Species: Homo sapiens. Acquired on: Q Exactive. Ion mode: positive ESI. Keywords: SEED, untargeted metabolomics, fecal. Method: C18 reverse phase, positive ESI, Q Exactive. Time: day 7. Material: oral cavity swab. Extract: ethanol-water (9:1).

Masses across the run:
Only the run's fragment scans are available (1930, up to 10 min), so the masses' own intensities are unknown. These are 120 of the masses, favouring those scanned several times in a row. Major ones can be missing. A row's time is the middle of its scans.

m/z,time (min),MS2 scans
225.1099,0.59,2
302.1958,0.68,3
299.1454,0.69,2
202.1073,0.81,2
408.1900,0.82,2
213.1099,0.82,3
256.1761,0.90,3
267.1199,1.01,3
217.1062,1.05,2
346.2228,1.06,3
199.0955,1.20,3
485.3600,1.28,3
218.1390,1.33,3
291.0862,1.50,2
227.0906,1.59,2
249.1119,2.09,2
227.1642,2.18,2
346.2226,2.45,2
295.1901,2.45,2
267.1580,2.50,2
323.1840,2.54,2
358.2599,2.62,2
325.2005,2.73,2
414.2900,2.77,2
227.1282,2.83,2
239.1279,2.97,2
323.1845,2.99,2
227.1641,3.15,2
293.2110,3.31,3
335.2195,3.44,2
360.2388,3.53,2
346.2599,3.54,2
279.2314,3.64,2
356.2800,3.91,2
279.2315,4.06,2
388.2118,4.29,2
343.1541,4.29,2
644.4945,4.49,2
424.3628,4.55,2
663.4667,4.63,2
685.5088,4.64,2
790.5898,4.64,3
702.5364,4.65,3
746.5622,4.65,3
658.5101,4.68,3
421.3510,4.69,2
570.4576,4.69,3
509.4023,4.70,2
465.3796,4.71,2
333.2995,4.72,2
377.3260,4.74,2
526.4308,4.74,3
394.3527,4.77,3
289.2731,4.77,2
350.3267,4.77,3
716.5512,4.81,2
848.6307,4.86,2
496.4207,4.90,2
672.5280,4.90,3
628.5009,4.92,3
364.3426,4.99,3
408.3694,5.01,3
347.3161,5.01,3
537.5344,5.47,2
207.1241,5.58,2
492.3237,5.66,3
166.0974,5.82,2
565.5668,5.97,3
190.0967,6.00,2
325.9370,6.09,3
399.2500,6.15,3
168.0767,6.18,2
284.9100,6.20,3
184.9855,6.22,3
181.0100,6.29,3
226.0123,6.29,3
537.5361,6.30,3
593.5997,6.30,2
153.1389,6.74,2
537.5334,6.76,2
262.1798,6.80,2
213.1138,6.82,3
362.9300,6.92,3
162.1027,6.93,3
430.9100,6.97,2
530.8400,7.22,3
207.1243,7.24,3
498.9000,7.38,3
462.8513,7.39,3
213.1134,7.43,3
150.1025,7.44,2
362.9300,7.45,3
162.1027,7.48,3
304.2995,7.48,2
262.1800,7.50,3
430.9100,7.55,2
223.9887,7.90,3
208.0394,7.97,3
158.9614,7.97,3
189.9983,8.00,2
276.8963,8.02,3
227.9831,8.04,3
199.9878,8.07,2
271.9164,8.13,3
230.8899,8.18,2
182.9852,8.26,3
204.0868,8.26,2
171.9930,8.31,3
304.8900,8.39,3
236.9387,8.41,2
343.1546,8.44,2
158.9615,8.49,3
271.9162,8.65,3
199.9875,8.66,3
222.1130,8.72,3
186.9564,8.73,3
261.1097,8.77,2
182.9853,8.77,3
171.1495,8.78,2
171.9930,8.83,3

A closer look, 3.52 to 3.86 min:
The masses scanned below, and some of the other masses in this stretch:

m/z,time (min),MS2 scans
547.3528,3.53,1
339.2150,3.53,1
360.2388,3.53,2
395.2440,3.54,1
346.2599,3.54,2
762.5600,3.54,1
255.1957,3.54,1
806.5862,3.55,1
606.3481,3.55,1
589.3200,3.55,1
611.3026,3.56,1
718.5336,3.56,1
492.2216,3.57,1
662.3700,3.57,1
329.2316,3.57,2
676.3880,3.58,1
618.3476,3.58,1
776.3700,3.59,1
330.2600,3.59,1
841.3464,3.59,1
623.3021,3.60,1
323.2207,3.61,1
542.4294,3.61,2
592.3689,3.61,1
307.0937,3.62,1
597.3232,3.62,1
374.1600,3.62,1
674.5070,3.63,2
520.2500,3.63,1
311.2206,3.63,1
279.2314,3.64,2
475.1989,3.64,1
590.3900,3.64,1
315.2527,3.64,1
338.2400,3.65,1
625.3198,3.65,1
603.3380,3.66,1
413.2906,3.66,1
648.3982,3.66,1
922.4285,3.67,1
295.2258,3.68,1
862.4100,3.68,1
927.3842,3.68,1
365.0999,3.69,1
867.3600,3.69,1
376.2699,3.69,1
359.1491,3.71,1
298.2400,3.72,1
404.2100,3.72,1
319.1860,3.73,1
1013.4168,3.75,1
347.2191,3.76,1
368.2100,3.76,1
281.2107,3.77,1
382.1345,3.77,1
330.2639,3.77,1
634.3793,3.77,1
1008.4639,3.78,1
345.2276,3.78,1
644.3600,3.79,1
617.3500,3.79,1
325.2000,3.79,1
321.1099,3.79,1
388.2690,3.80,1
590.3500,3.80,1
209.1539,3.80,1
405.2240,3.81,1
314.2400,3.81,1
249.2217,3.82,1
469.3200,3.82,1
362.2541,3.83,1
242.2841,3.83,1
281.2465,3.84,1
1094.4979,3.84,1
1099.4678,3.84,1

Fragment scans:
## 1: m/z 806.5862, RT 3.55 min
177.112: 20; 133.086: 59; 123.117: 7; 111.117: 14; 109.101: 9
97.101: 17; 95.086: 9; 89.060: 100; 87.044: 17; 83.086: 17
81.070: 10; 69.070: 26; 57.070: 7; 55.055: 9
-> Tentatively CCCCCCCCCCCOCCOCCOCCOCCOCCOCCOCCOCCOCCOCCOCCOCCOCCOCCO or a related isomer (C39H80O15, [M+NH4]+).
Peak formulas, by exact mass:
  55.055 = C4H7+
  57.070 = C4H9+
  69.070 = C5H9+
  81.070 = C6H9+
  83.086 = C6H11+
  87.044 = C4H7O2+
  89.060 = C4H9O2+
  95.086 = C7H11+
  97.101 = C7H13+
  109.101 = C8H13+
  111.117 = C8H15+
  123.117 = C9H15+
  133.086 = C6H13O3+
  177.112 = C8H17O4+

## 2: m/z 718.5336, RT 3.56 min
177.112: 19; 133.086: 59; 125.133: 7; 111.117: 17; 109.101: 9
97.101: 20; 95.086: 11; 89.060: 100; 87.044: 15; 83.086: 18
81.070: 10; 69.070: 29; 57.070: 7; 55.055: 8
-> Tentatively CCCCCCCCCCCOCCOCCOCCOCCOCCOCCOCCOCCOCCOCCOCCOCCO or a related isomer (C35H72O13, [M+NH4]+).
Peak formulas, by exact mass:
  55.055 = C4H7+
  57.070 = C4H9+
  69.070 = C5H9+
  81.070 = C6H9+
  83.086 = C6H11+
  87.044 = C4H7O2+
  89.060 = C4H9O2+
  95.086 = C7H11+
  97.101 = C7H13+
  109.101 = C8H13+
  111.117 = C8H15+
  125.133 = C9H17+
  133.086 = C6H13O3+
  177.112 = C8H17O4+
Possible structures for C35H72O13 [M+NH4]+ (probability):
  CCCCCCCCCCCOCCOCCOCCOCCOCCOCCOCCOCCOCCOCCOCCOCCO, p=0.24
  none of these, p=0.76

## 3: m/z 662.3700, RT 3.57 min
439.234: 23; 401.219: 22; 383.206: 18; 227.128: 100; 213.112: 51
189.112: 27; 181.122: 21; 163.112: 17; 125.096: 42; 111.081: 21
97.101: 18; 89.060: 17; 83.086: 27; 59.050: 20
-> Best ion formula, uncertain: C32H56NO13+.
Peak formulas, by exact mass:
  59.050 = C3H7O+
  83.086 = C6H11+
  89.060 = C4H9O2+
  97.101 = C7H13+
  111.081 = C7H11O+
  125.096 = C8H13O+
  163.112 = C11H15O+
  181.122 = C11H17O2+
  189.112 = C9H17O4+
  213.112 = C11H17O4+
  227.128 = C12H19O4+
  383.206 = C20H31O7+
  401.219 = C20H33O8+
  439.234 = C23H35O8+

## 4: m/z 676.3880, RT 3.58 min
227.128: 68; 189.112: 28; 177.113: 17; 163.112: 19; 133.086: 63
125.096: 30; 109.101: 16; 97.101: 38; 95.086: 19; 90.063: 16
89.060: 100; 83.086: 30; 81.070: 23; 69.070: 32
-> Candidate ion formulas, none certain: C33H58NO13+, score 0.14. Low-mass fragments fit 109.101 C8H13+, 97.101 C7H13+, 95.086 C7H11+, 89.060 C4H9O2+, 83.086 C6H11+, 81.070 C6H9+, 69.070 C5H9+. Possible markers: 89.060 (polyethylene glycol unit).

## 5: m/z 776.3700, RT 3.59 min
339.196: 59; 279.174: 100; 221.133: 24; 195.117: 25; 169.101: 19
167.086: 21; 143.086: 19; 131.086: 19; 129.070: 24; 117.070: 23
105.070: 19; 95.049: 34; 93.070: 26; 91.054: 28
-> Ion C36H58NO17+, likely [M+NH4]+ of C36H54O17; structure open.
Peak formulas, by exact mass:
  91.054 = C7H7+
  93.070 = C7H9+
  95.049 = C6H7O+
  105.070 = C8H9+
  117.070 = C9H9+
  129.070 = C10H9+
  131.086 = C10H11+
  143.086 = C11H11+
  167.086 = C13H11+
  169.101 = C13H13+
  195.117 = C15H15+
  221.133 = C17H17+
  279.174 = C20H23O+
  339.196 = C22H27O3+

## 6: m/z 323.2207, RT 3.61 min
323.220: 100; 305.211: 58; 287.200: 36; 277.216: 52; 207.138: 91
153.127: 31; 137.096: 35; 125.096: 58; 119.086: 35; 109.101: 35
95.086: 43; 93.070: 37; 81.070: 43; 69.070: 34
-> Tentatively the lipid FA 19:4;O2 (C19H30O4, [M+H]+).
Peak formulas, by exact mass:
  69.070 = C5H9+
  81.070 = C6H9+
  93.070 = C7H9+
  95.086 = C7H11+
  109.101 = C8H13+
  119.086 = C9H11+
  125.096 = C8H13O+
  137.096 = C9H13O+
  153.127 = C10H17O+
  207.138 = C13H19O2+
  277.216 = C18H29O2+
  287.200 = C19H27O2+
  305.211 = C19H29O3+
  323.220 = C19H31O4+ (precursor)

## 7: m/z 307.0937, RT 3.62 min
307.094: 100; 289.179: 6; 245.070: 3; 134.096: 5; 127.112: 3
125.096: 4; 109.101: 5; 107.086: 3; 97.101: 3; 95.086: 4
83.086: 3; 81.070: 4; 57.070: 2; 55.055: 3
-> Ion C17H16NaO4+, likely [M+Na]+ of C17H16O4; structure open.
Peak formulas, by exact mass:
  55.055 = C4H7+
  57.070 = C4H9+
  81.070 = C6H9+
  83.086 = C6H11+
  95.086 = C7H11+
  107.086 = C8H11+
  307.094 = C17H16NaO4+ (precursor)

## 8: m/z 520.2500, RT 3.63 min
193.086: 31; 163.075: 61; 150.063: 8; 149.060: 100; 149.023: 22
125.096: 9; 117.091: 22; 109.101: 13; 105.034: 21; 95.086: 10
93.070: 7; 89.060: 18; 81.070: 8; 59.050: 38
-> Best ion formula, uncertain: C27H38NO9+.
Peak formulas, by exact mass:
  59.050 = C3H7O+
  81.070 = C6H9+
  89.060 = C4H9O2+
  93.070 = C7H9+
  95.086 = C7H11+
  105.034 = C7H5O+
  109.101 = C8H13+
  117.091 = C6H13O2+
  125.096 = C8H13O+
  149.023 = C8H5O3+
  149.060 = C9H9O2+
  163.075 = C10H11O2+
  193.086 = C11H13O3+

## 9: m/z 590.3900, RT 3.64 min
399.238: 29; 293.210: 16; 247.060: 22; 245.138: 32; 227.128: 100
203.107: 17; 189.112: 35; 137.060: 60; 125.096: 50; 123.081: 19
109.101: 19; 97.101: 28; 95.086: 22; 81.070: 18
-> Best ion formula, uncertain: C30H56NO10+. Another ion of the same compound would help confirm this.
Peak formulas, by exact mass:
  81.070 = C6H9+
  95.086 = C7H11+
  97.101 = C7H13+
  109.101 = C8H13+
  123.081 = C8H11O+
  125.096 = C8H13O+
  137.060 = C8H9O2+
  189.112 = C9H17O4+
  203.107 = C13H15O2+
  227.128 = C12H19O4+
  245.138 = C12H21O5+
  247.060 = C13H11O5+
  293.210 = C18H29O3+
  399.238 = C21H35O7+

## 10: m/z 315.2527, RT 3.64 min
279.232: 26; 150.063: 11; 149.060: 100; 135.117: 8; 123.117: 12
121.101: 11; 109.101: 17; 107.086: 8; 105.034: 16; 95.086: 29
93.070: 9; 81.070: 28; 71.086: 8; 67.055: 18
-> Ion C18H35O4+, likely [M+H]+ of C18H34O4; structure open. Likely class: Fatty Acyls.
Peak formulas, by exact mass:
  67.055 = C5H7+
  71.086 = C5H11+
  81.070 = C6H9+
  93.070 = C7H9+
  95.086 = C7H11+
  105.034 = C7H5O+
  107.086 = C8H11+
  109.101 = C8H13+
  121.101 = C9H13+
  123.117 = C9H15+
  135.117 = C10H15+
  279.232 = C18H31O2+

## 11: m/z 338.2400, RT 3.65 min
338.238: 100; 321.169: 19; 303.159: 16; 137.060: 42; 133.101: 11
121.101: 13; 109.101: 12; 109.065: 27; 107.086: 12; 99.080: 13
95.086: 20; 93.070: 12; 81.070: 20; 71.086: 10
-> Low-mass fragments fit 133.101 C10H13+, 121.101 C9H13+, 109.101 C8H13+, 107.086 C8H11+, 95.086 C7H11+, 93.070 C7H9+, 81.070 C6H9+, 71.086 C5H11+.

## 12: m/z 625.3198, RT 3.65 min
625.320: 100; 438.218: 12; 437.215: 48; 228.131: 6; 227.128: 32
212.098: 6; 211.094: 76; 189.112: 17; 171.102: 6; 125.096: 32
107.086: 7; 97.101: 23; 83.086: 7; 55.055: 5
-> Best ion formula, uncertain: C30H50NaO12+.
Peak formulas, by exact mass:
  55.055 = C4H7+
  83.086 = C6H11+
  97.101 = C7H13+
  107.086 = C8H11+
  125.096 = C8H13O+
  171.102 = C9H15O3+
  189.112 = C9H17O4+
  211.094 = C9H16NaO4+
  227.128 = C12H19O4+
  625.320 = C30H50NaO12+ (precursor)

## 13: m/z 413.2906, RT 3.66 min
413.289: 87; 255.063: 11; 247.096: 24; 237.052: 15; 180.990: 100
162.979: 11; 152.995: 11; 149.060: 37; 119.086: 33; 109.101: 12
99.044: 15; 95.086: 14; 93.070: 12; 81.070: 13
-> Best ion formula, uncertain: C23H41O6+. A better scan would help confirm this.

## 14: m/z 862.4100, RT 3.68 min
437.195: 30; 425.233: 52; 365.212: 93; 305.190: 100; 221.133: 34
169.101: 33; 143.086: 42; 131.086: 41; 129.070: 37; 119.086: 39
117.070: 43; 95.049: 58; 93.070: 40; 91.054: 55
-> Low-mass fragments fit 169.101 C13H13+, 143.086 C11H11+, 131.086 C10H11+, 129.070 C10H9+, 119.086 C9H11+, 117.070 C9H9+, 93.070 C7H9+, 91.054 C7H7+. Possible markers: 91.054 (benzyl or tropylium).

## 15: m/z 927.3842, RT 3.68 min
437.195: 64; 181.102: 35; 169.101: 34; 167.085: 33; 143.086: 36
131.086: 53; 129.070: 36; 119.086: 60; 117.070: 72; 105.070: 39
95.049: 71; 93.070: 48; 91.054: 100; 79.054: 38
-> Low-mass fragments fit 169.101 C13H13+, 143.086 C11H11+, 131.086 C10H11+, 129.070 C10H9+, 119.086 C9H11+, 117.070 C9H9+, 105.070 C8H9+, 93.070 C7H9+, 91.054 C7H7+, 79.054 C6H7+. Possible markers: 91.054 (benzyl or tropylium).

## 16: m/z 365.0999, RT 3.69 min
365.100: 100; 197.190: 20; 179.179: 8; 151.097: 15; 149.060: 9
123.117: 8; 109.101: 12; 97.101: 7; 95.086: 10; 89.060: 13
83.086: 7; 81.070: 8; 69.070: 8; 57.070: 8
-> Ion C19H18NaO6+, likely [M+Na]+ of C19H18O6; structure open.
Peak formulas, by exact mass:
  57.070 = C4H9+
  69.070 = C5H9+
  81.070 = C6H9+
  83.086 = C6H11+
  89.060 = C4H9O2+
  95.086 = C7H11+
  97.101 = C7H13+
  109.101 = C8H13+
  149.060 = C9H9O2+
  365.100 = C19H18NaO6+ (precursor)

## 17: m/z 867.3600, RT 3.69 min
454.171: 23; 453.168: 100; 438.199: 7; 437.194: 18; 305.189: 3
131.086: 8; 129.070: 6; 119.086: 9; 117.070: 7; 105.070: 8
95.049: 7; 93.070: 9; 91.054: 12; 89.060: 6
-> Low-mass fragments fit 131.086 C10H11+, 129.070 C10H9+, 119.086 C9H11+, 117.070 C9H9+, 105.070 C8H9+, 93.070 C7H9+, 91.054 C7H7+, 89.060 C4H9O2+.

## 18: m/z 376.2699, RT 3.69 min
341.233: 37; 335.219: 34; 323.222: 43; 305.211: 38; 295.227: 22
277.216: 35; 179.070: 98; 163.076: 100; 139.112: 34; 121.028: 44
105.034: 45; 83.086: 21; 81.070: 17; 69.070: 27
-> Ion C19H38NO6+, likely [M+NH4]+ of C19H34O6; structure open.
Peak formulas, by exact mass:
  69.070 = C5H9+
  81.070 = C6H9+
  83.086 = C6H11+
  105.034 = C7H5O+
  121.028 = C7H5O2+
  139.112 = C9H15O+
  163.076 = C10H11O2+
  179.070 = C10H11O3+
  277.216 = C18H29O2+
  295.227 = C18H31O3+
  305.211 = C19H29O3+
  323.222 = C19H31O4+
  341.233 = C19H33O5+

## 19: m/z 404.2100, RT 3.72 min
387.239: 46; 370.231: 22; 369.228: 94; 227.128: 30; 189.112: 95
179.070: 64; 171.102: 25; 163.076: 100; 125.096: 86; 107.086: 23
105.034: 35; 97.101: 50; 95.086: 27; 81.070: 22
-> Low-mass fragments fit 107.086 C8H11+, 97.101 C7H13+, 95.086 C7H11+, 81.070 C6H9+.

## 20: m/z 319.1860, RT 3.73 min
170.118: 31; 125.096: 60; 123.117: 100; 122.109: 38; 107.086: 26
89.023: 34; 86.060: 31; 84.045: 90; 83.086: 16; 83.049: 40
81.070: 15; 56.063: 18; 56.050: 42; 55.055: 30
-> Ion C14H27N2O6+, likely [M+NH4]+ of C14H23NO6; structure open. Another ion of the same compound would help confirm this.
Peak formulas, by exact mass:
  55.055 = C4H7+
  56.050 = C3H6N+
  81.070 = C6H9+
  83.049 = C5H7O+
  83.086 = C6H11+
  84.045 = C4H6NO+
  86.060 = C4H8NO+
  89.023 = C3H5O3+
  107.086 = C8H11+
  123.117 = C9H15+
  125.096 = C8H13O+
  170.118 = C9H16NO2+

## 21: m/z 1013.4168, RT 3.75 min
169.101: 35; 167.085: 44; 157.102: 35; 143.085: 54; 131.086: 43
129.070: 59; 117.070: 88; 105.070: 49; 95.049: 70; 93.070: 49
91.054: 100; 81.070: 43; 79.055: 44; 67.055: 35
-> Low-mass fragments fit 169.101 C13H13+, 157.102 C12H13+, 143.085 C11H11+, 131.086 C10H11+, 129.070 C10H9+, 117.070 C9H9+, 105.070 C8H9+, 93.070 C7H9+, 91.054 C7H7+, 81.070 C6H9+, 79.055 C6H7+, 67.055 C5H7+. Possible markers: 91.054 (benzyl or tropylium).

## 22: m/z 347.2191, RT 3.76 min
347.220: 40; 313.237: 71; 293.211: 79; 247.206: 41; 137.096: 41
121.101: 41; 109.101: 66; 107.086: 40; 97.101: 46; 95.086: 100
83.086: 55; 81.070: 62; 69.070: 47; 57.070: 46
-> Ion C19H32NaO4+, likely [M+Na]+ of C19H32O4; structure open. A better scan would help confirm this.
Peak formulas, by exact mass:
  57.070 = C4H9+
  69.070 = C5H9+
  81.070 = C6H9+
  83.086 = C6H11+
  95.086 = C7H11+
  97.101 = C7H13+
  107.086 = C8H11+
  109.101 = C8H13+
  121.101 = C9H13+
  137.096 = C9H13O+
  247.206 = C17H27O+
  293.211 = C18H29O3+
  347.220 = C19H32NaO4+ (precursor)

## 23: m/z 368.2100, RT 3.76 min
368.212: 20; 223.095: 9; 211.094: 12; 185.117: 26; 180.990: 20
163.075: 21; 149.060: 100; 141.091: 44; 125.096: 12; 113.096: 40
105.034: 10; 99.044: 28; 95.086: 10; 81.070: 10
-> Candidate ion formulas, none certain: C16H34NO6S+, score 0.21. Low-mass fragments fit 95.086 C7H11+, 81.070 C6H9+.

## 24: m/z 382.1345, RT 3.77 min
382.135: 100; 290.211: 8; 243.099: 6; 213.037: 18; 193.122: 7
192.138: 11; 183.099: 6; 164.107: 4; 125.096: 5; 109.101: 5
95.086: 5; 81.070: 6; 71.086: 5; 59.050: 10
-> Low-mass fragments fit 109.101 C8H13+, 95.086 C7H11+, 81.070 C6H9+, 71.086 C5H11+, 59.050 C3H7O+.

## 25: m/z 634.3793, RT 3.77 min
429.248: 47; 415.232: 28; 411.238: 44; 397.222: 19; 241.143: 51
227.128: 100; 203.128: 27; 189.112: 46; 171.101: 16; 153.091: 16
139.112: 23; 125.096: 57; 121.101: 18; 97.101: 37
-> Best ion formula, uncertain: C31H56NO12+.
Peak formulas, by exact mass:
  97.101 = C7H13+
  121.101 = C9H13+
  125.096 = C8H13O+
  139.112 = C9H15O+
  153.091 = C9H13O2+
  171.101 = C9H15O3+
  189.112 = C9H17O4+
  203.128 = C10H19O4+
  227.128 = C12H19O4+
  241.143 = C13H21O4+
  397.222 = C21H33O7+
  411.238 = C22H35O7+
  415.232 = C21H35O8+
  429.248 = C22H37O8+

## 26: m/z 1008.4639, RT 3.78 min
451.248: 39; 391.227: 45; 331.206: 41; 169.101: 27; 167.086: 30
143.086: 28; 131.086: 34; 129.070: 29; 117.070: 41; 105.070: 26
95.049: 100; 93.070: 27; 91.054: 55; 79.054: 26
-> Low-mass fragments fit 169.101 C13H13+, 143.086 C11H11+, 131.086 C10H11+, 129.070 C10H9+, 117.070 C9H9+, 105.070 C8H9+, 93.070 C7H9+, 91.054 C7H7+, 79.054 C6H7+. Possible markers: 91.054 (benzyl or tropylium).

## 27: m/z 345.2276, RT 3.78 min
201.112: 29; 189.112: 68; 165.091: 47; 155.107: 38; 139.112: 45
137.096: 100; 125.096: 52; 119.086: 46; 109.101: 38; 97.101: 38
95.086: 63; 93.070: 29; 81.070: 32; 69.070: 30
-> Best ion formula, uncertain: C18H33O6+.
Peak formulas, by exact mass:
  69.070 = C5H9+
  81.070 = C6H9+
  93.070 = C7H9+
  95.086 = C7H11+
  97.101 = C7H13+
  109.101 = C8H13+
  119.086 = C9H11+
  125.096 = C8H13O+
  137.096 = C9H13O+
  139.112 = C9H15O+
  155.107 = C9H15O2+
  165.091 = C10H13O2+
  189.112 = C9H17O4+
  201.112 = C10H17O4+

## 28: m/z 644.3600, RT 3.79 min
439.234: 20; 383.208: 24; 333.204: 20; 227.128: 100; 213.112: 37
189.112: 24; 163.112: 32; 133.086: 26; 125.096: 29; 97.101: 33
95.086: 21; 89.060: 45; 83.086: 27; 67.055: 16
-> Low-mass fragments fit 97.101 C7H13+, 95.086 C7H11+, 89.060 C4H9O2+, 83.086 C6H11+, 67.055 C5H7+. Possible markers: 89.060 (polyethylene glycol unit).

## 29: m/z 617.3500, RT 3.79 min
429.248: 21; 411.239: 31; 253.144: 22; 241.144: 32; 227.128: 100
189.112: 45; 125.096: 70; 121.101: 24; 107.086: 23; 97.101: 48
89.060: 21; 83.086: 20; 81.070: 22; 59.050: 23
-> Best ion formula, uncertain: C31H53O12+.
Peak formulas, by exact mass:
  59.050 = C3H7O+
  81.070 = C6H9+
  83.086 = C6H11+
  89.060 = C4H9O2+
  97.101 = C7H13+
  107.086 = C8H11+
  121.101 = C9H13+
  125.096 = C8H13O+
  189.112 = C9H17O4+
  227.128 = C12H19O4+
  241.144 = C13H21O4+
  253.144 = C14H21O4+
  411.239 = C22H35O7+
  429.248 = C22H37O8+

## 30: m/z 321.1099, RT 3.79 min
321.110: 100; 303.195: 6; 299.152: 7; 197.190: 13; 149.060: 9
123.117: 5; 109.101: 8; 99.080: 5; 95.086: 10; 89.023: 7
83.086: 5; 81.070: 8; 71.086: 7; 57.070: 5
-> Best ion formula, uncertain: C15H22KO5+.
Peak formulas, by exact mass:
  57.070 = C4H9+
  71.086 = C5H11+
  81.070 = C6H9+
  83.086 = C6H11+
  89.023 = C3H5O3+
  95.086 = C7H11+
  99.080 = C6H11O+
  109.101 = C8H13+
  123.117 = C9H15+
  149.060 = C9H9O2+
  321.110 = C15H22KO5+ (precursor)

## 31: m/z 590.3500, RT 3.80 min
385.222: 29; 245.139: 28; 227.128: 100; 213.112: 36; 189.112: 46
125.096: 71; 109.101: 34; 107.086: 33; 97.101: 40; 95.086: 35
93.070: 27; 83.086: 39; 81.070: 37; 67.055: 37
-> Low-mass fragments fit 109.101 C8H13+, 107.086 C8H11+, 97.101 C7H13+, 95.086 C7H11+, 93.070 C7H9+, 83.086 C6H11+, 81.070 C6H9+, 67.055 C5H7+.

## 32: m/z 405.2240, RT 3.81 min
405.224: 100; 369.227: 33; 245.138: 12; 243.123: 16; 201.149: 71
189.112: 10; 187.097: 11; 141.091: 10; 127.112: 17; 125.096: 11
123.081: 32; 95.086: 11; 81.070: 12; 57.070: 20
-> Best ion formula, uncertain: C21H34NaO6+. Another ion of the same compound would help confirm this.
Peak formulas, by exact mass:
  57.070 = C4H9+
  81.070 = C6H9+
  95.086 = C7H11+
  123.081 = C8H11O+
  125.096 = C8H13O+
  127.112 = C8H15O+
  141.091 = C8H13O2+
  187.097 = C9H15O4+
  189.112 = C9H17O4+
  201.149 = C11H21O3+
  243.123 = C12H19O5+
  245.138 = C12H21O5+
  369.227 = C20H33O6+
  405.224 = C21H34NaO6+ (precursor)

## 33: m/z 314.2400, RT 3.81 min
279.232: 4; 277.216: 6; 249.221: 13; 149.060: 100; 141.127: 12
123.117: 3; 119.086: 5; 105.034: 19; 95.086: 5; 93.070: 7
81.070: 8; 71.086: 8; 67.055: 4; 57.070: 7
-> Best ion formula, uncertain: C18H33O4+. The selected precursor is its M+1 isotope peak.

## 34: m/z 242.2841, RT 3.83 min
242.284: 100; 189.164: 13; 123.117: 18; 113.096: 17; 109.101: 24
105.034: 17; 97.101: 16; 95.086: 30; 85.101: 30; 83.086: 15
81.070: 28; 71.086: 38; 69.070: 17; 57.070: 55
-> The ion is C16H36N+.

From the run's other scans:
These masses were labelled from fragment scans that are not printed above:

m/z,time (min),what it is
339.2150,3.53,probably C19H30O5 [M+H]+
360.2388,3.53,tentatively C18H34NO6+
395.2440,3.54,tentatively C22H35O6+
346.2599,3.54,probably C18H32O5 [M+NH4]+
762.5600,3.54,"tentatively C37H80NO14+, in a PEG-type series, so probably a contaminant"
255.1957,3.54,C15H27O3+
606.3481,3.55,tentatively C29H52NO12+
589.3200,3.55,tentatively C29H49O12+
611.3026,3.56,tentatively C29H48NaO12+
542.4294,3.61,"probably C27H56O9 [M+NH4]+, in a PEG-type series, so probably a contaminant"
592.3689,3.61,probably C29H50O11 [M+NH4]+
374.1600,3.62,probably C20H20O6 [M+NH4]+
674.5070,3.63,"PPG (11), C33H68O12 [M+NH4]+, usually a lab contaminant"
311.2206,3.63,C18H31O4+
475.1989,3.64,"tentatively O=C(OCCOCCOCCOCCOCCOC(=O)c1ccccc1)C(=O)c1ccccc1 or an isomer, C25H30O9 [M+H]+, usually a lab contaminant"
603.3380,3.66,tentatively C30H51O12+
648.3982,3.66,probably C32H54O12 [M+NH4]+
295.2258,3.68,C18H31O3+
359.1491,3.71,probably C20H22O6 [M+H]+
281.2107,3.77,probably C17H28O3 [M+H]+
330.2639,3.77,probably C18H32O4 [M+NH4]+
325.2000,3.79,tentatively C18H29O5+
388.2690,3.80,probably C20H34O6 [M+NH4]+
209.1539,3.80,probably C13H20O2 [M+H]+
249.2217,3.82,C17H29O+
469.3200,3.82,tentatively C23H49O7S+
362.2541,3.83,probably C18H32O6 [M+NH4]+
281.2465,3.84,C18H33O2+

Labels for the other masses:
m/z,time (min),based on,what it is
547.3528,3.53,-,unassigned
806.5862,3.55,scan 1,"tentatively CCCCCCCCCCCOCCOCCOCCOCCOCCOCCOCCOCCOCCOCCOCCOCCOCCOCCO or an isomer, C39H80O15 [M+NH4]+, usually a lab contaminant"
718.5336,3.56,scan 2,"tentatively CCCCCCCCCCCOCCOCCOCCOCCOCCOCCOCCOCCOCCOCCOCCOCCO or an isomer, C35H72O13 [M+NH4]+, usually a lab contaminant"
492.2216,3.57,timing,"probably [M+NH4]+ of the molecule that gives 475.1989 (C25H30O9), usually a lab contaminant"
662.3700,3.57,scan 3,tentatively C32H56NO13+
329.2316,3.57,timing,probably [M+H]+ of the molecule that gives 346.2599 (C18H32O5)
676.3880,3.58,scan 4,unassigned
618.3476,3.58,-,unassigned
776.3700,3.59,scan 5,probably C36H54O17 [M+NH4]+
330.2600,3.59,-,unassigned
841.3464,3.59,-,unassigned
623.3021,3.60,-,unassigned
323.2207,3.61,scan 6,"tentatively FA 19:4;O2, C19H30O4 [M+H]+"
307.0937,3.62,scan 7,probably C17H16O4 [M+Na]+
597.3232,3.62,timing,probably [M+Na]+ of the molecule that gives 592.3689 (C29H50O11)
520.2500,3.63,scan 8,tentatively C27H38NO9+
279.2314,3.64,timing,probably [M+H-2H2O]+ of the molecule that gives 315.2527 (C18H34O4)
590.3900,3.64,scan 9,tentatively C30H56NO10+
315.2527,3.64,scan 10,probably C18H34O4 [M+H]+
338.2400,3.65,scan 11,unassigned
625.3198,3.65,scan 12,tentatively C30H50NaO12+
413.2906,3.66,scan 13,tentatively C23H41O6+
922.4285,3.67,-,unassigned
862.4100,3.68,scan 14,unassigned
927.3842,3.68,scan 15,unassigned
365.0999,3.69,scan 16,probably C19H18O6 [M+Na]+
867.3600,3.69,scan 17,unassigned
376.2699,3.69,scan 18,probably C19H34O6 [M+NH4]+
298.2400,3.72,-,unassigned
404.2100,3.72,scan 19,unassigned
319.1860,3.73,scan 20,probably C14H23NO6 [M+NH4]+
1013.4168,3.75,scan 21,unassigned
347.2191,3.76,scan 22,probably C19H32O4 [M+Na]+
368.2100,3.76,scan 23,unassigned
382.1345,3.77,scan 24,unassigned
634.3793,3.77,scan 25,tentatively C31H56NO12+
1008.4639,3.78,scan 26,unassigned
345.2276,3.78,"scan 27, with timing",probably [M+H]+ of the molecule that gives 362.2541 (C18H32O6)
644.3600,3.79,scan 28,unassigned
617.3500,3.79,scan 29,tentatively C31H53O12+
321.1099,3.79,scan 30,tentatively C15H22KO5+
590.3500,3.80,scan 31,unassigned
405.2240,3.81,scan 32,tentatively C21H34NaO6+
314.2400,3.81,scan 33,perhaps an isotope peak of C18H33O4+
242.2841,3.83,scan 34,probably C16H36N+
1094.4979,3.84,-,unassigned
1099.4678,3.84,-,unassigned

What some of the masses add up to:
- At 3.54 min, 2 masses probably come from one molecule, C18H32O5: 346.2599 [M+NH4]+ and 329.2316 [M+H]+.
- At 3.61 min, 2 masses probably come from one molecule, C29H50O11: 592.3689 [M+NH4]+ and 597.3232 [M+Na]+.
- At 3.64 min, 2 masses probably come from one molecule, tentatively O=C(OCCOCCOCCOCCOCCOC(=O)c1ccccc1)C(=O)c1ccccc1 or an isomer (C25H30O9), usually a lab contaminant: 475.1989 [M+H]+ and 492.2216 [M+NH4]+.
- At 3.64 min, 2 masses probably come from one molecule, C18H34O4: 315.2527 [M+H]+ and 279.2314 [M+H-2H2O]+.
- At 3.83 min, 2 masses probably come from one molecule, C18H32O6: 362.2541 [M+NH4]+ and 345.2276 [M+H]+.